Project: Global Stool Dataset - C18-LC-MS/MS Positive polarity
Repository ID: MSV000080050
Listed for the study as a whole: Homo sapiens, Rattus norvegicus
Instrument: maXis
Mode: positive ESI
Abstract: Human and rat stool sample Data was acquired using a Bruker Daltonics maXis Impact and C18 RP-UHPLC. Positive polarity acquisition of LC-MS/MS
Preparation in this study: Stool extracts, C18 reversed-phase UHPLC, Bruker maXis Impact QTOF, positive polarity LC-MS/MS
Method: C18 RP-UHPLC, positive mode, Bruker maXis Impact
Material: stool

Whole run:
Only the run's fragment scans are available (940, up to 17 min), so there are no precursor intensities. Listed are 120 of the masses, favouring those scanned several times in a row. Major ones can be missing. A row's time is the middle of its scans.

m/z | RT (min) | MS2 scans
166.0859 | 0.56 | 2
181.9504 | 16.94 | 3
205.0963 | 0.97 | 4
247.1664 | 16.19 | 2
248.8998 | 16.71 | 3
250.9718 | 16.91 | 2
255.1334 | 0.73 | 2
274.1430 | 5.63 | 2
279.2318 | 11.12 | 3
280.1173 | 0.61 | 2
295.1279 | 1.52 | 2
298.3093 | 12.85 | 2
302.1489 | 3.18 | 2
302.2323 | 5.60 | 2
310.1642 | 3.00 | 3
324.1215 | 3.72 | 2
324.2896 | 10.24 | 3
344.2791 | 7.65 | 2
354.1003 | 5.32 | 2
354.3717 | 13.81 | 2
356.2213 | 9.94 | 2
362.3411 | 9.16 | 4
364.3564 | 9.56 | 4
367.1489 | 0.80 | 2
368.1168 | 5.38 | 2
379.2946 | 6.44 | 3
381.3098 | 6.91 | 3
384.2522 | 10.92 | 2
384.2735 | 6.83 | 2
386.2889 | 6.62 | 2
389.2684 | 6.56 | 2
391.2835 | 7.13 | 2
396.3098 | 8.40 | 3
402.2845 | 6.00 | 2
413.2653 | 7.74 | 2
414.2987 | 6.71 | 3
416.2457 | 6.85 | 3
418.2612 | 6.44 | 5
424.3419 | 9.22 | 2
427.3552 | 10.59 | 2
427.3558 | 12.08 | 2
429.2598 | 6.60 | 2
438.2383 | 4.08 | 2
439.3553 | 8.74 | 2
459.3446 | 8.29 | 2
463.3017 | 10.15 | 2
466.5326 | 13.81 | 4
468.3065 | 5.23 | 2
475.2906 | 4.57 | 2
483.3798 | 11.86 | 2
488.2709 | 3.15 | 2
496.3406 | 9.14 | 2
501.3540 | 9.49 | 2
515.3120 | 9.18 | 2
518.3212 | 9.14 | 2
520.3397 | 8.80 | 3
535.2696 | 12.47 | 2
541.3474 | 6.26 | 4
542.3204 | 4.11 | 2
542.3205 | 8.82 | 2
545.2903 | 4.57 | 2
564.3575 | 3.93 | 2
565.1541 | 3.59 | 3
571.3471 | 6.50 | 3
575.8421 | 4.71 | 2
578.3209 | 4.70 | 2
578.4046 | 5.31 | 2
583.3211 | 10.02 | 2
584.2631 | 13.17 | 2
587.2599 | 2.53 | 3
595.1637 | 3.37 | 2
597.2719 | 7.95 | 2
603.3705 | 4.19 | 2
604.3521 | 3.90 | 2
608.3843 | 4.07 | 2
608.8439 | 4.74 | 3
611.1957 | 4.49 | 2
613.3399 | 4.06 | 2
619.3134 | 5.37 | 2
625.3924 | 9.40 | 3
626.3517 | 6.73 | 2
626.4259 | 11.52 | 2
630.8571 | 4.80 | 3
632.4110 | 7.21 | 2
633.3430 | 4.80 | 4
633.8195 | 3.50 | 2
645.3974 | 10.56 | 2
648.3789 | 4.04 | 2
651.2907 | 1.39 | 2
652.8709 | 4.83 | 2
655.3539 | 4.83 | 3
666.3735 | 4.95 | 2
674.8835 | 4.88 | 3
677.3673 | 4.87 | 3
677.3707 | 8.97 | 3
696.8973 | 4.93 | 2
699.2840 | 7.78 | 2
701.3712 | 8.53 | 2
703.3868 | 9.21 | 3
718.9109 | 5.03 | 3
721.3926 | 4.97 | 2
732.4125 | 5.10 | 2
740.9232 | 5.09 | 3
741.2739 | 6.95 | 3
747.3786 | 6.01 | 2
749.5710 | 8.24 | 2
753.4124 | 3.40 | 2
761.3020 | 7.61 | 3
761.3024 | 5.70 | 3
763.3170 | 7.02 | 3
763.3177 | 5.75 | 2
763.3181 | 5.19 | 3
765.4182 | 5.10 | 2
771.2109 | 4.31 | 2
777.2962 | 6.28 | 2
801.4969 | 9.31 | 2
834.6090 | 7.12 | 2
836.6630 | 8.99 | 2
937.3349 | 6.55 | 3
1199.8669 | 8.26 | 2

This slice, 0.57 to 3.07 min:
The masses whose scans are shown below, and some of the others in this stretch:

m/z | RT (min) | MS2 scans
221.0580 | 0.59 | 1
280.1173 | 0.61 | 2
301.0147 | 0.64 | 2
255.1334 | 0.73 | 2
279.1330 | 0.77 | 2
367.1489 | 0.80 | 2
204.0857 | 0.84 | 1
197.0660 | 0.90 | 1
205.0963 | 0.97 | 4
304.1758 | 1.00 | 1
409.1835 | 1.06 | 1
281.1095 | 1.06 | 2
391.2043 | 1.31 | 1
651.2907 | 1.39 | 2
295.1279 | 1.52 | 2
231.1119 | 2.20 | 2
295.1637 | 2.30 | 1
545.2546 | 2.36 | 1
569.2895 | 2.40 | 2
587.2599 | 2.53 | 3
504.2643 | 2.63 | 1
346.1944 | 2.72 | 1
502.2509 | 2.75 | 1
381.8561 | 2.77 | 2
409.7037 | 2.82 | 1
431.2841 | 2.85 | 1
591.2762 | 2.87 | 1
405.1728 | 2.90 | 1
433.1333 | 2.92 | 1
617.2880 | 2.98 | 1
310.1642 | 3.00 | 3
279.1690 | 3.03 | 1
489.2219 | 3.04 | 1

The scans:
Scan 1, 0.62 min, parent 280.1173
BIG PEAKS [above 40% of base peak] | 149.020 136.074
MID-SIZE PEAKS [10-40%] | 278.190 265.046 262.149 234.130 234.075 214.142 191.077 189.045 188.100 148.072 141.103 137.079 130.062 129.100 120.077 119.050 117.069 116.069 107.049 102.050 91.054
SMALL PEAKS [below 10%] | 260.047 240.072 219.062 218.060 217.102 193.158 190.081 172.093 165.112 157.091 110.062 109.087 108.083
Likely formula C14H17NO5 ([M+H]+, ion C14H18NO5+).
Fragment ions: m/z 91.054 C7H7+; m/z 107.049 C7H7O+; m/z 116.069 C5H10NO2+; m/z 117.069 C9H9+; m/z 136.074 C8H10NO+; m/z 234.075 C12H12NO4+

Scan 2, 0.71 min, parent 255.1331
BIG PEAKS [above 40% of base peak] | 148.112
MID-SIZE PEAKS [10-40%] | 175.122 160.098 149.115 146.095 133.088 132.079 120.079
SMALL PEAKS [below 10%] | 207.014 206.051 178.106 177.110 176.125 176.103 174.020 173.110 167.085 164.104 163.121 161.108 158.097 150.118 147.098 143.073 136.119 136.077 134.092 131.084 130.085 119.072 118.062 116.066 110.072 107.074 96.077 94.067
Likely formula C12H18N2O4 ([M+H]+, ion C12H19N2O4+).
Fragment ions: m/z 120.079 C8H10N+; m/z 130.085 C6H12NO2+; m/z 131.084 C10H11+; m/z 132.079 C9H10N+; m/z 133.088 C9H11N+•; m/z 146.095 C10H12N+; m/z 148.112 C10H14N+; m/z 160.098 C10H12N2+•; m/z 175.122 C11H15N2+

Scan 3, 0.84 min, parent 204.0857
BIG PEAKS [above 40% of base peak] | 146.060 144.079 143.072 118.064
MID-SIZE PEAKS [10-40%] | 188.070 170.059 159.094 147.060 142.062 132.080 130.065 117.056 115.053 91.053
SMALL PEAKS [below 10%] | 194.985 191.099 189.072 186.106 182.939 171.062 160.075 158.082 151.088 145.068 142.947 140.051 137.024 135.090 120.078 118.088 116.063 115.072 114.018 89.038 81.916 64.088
By mass alone: 130.065 C9H8N+, 114.018 C4H4NO3+.

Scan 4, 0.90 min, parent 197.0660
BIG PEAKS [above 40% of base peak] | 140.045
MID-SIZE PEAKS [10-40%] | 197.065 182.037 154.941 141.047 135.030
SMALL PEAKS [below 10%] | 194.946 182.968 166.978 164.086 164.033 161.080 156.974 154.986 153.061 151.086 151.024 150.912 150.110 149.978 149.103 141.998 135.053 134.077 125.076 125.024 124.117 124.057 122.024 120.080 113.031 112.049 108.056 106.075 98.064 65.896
Likely formula C7H8N4O3 ([M+H]+, ion C7H9N4O3+).
Possible structures for C7H8N4O3 [M+H]+ (probability): 1,7-dimethyluric acid, Cn1c(=O)[nH]c2[nH]c(=O)n(C)c2c1=O: 0.36; 1,9-dimethyluric acid, Cn1c(=O)[nH]c2c([nH]c(=O)n2C)c1=O: 0.12; other: 0.52
Fragment ions: m/z 108.056 C5H6N3+; m/z 135.030 C5H3N4O+; m/z 140.045 C5H6N3O2+; m/z 151.024 C5H3N4O2+; m/z 197.065 C7H9N4O3+ (precursor)

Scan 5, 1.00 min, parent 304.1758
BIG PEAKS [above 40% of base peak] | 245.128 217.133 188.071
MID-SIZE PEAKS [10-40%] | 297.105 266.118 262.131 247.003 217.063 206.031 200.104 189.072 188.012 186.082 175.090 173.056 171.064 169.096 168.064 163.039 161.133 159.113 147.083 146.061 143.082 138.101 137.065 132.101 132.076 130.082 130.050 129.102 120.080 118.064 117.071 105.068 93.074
Ion formula probably C14H26NO6+. A better scan would help confirm this. Some main peaks are unassigned, so the spectrum may be mixed.

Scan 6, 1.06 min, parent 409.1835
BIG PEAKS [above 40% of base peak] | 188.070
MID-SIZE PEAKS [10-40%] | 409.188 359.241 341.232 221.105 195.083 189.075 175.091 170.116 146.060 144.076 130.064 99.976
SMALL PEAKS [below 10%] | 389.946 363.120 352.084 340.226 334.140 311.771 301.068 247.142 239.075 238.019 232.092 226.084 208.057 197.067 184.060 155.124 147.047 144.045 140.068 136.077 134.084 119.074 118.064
By mass alone: 144.076 C5H10N3O2+, 130.064 C9H8N+, 118.064 C8H8N+.

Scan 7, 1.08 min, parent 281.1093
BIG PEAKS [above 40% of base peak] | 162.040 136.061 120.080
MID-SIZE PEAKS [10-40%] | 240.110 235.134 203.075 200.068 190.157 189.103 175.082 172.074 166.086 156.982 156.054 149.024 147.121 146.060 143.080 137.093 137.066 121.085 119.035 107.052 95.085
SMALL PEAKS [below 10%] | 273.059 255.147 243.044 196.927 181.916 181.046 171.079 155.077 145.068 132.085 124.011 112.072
By mass alone: 166.086 C9H12NO2+, 143.080 C6H11N2O2+, 120.080 C8H10N+, 95.085 C7H11+.

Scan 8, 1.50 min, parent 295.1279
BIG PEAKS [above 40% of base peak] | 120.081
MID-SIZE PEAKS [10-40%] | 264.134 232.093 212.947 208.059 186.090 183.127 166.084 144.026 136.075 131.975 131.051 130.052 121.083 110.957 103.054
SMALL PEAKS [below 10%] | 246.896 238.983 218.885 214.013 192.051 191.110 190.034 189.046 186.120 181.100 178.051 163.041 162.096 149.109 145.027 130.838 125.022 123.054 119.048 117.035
Likely formula C14H18N2O5 ([M+H]+, ion C14H19N2O5+). Class: Carboxylic acids and derivatives.
Possible structures for C14H18N2O5 [M+H]+ (probability): Glutamylphenylalanine, NC(CCC(=O)NC(Cc1ccccc1)C(=O)O)C(=O)O: 0.36; other: 0.64
Fragment ions: m/z 103.054 C8H7+; m/z 119.048 C8H7O+; m/z 120.081 C8H10N+; m/z 123.054 C6H7N2O+; m/z 125.022 C6H5O3+; m/z 130.052 C8H6N2+•; m/z 136.075 C8H10NO+; m/z 145.027 C9H5O2+; m/z 186.090 C12H12NO+; m/z 208.059 C10H10NO4+

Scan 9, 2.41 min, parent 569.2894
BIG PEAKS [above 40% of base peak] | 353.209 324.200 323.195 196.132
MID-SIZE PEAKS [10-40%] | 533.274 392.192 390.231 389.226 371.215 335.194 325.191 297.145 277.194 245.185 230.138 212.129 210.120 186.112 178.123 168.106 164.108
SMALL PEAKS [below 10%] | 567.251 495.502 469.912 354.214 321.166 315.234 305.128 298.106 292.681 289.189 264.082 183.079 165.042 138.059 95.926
Losses from the precursor: C6H12O6 to 389.226, C12H20O10 to 245.185.

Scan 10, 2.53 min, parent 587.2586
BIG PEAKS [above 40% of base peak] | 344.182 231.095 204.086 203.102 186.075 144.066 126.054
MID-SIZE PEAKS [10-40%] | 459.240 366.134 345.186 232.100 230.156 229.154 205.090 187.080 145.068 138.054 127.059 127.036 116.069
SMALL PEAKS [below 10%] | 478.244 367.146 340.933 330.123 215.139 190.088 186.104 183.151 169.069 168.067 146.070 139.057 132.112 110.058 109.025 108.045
By mass alone: 146.070 C8H8N3+, 144.066 C6H10NO3+, 132.112 C5H14N3O+, 116.069 C5H10NO2+.

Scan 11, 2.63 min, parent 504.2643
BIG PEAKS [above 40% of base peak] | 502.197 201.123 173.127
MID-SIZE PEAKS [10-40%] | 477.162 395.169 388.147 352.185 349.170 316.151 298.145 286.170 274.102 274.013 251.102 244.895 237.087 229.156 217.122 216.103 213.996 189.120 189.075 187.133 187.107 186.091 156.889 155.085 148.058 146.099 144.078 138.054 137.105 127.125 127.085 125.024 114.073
Ion formula probably C21H38N5O9+. A better scan would help confirm this.
Fragment ions: m/z 127.085 C6H11N2O+; m/z 138.054 C7H8NO2+; m/z 155.085 C12H11+; m/z 173.127 C8H17N2O2+; m/z 186.091 C12H12NO+; m/z 187.107 C8H15N2O3+; m/z 187.133 C10H19O3+; m/z 201.123 C9H17N2O3+; m/z 217.122 C14H17O2+; m/z 229.156 C14H19N3+•; m/z 237.087 C11H13N2O4+; m/z 251.102 C12H15N2O4+; m/z 274.102 C10H16N3O6+; m/z 286.170 C8H24N5O6+; m/z 316.151 C15H24O7+•; m/z 349.170 C13H25N4O7+; m/z 352.185 C17H26N3O5+; m/z 388.147 C16H24N2O9+•

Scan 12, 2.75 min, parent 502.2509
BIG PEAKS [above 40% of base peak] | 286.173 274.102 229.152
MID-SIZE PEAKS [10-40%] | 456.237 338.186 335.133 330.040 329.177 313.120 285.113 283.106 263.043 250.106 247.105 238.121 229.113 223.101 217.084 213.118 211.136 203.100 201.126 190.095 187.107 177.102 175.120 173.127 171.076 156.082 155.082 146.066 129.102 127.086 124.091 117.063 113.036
By mass alone: 129.102 C6H13N2O+, 127.086 C6H11N2O+.

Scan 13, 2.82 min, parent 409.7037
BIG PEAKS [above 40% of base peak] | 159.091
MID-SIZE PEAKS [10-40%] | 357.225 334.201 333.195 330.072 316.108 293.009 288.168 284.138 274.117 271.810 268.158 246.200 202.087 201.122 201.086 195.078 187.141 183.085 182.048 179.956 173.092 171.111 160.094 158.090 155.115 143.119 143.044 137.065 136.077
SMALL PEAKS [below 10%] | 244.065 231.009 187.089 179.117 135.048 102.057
By mass alone: 159.091 C10H11N2+, 143.044 C5H7N2O3+.

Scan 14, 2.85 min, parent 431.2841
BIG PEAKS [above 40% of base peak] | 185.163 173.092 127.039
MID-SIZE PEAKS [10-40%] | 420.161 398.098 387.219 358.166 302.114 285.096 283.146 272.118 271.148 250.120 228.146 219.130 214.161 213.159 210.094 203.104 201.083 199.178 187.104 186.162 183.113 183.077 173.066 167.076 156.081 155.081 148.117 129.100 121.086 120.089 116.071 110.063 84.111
By mass alone: 156.081 C11H10N+, 155.081 C7H11N2O2+, 127.039 C6H7O3+, 116.071 C5H10NO2+.

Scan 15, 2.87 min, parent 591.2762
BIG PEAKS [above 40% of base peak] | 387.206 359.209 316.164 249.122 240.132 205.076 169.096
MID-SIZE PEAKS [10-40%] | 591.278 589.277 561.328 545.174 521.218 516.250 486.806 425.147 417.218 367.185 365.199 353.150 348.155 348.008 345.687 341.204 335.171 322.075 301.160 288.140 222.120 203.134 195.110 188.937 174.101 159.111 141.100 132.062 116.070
By mass alone: 174.101 C10H12N3+, 116.070 C5H10NO2+.

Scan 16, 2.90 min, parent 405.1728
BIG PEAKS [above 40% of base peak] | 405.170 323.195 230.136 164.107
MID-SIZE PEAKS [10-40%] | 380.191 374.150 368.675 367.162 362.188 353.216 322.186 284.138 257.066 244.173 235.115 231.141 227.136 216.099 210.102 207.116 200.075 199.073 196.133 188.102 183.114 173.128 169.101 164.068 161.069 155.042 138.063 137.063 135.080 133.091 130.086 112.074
By mass alone: 169.101 C13H13+, 164.107 C10H14NO+, 135.080 C9H11O+.

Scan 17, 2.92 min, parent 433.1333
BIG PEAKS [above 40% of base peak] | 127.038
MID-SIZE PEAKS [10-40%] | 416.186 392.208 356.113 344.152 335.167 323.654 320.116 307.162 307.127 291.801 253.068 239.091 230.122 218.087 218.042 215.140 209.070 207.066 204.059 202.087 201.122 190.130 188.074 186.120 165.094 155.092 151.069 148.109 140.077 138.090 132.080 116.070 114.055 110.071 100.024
Ion formula probably C18H25O12+. A better scan would help confirm this. Some main peaks are unassigned, so the spectrum may be mixed.

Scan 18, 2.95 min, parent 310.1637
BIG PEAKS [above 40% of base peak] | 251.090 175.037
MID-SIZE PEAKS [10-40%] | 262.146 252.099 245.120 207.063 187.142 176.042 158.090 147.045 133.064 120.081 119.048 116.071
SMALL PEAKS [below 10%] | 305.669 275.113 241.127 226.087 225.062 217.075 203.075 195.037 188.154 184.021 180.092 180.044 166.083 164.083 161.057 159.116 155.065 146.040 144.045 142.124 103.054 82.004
The ion is C16H24NO5+.

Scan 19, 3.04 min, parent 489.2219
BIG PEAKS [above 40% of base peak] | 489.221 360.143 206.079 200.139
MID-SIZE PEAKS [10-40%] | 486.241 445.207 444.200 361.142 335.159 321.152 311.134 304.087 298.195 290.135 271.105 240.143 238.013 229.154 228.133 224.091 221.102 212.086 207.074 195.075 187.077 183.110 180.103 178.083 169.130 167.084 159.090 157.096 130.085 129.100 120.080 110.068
Losses from the precursor: CH3NO to 444.200. By mass alone: 159.090 C10H11N2+, 120.080 C8H10N+.

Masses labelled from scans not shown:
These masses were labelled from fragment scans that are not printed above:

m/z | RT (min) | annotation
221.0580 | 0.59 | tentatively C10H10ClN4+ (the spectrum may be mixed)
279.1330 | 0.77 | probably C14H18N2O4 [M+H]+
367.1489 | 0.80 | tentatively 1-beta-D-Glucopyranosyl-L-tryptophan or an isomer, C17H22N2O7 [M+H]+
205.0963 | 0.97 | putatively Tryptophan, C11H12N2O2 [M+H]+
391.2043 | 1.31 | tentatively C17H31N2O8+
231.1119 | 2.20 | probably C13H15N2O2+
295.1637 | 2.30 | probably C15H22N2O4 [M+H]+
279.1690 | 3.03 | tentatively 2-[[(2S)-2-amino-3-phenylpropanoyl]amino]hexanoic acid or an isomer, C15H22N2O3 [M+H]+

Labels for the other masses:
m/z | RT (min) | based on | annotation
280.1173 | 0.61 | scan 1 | probably C14H17NO5 [M+H]+
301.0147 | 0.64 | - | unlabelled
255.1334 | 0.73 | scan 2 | probably C12H18N2O4 [M+H]+
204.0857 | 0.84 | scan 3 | unlabelled
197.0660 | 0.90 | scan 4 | probably C7H8N4O3 [M+H]+
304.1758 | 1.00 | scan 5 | tentatively C14H26NO6+ (the spectrum may be mixed)
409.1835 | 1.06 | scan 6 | unlabelled
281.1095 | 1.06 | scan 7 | unlabelled
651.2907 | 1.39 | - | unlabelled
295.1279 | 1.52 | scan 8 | probably C14H18N2O5 [M+H]+
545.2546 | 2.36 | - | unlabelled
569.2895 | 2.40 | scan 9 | unlabelled
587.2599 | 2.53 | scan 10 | unlabelled
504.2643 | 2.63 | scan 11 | tentatively C21H38N5O9+
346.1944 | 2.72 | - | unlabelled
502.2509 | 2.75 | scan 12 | unlabelled
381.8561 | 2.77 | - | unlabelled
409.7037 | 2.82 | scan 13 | unlabelled
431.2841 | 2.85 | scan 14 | unlabelled
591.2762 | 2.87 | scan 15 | unlabelled
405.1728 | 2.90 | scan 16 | unlabelled
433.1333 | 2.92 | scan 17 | tentatively C18H25O12+ (the spectrum may be mixed)
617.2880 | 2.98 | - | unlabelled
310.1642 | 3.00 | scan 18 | probably C16H24NO5+
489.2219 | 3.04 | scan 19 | unlabelled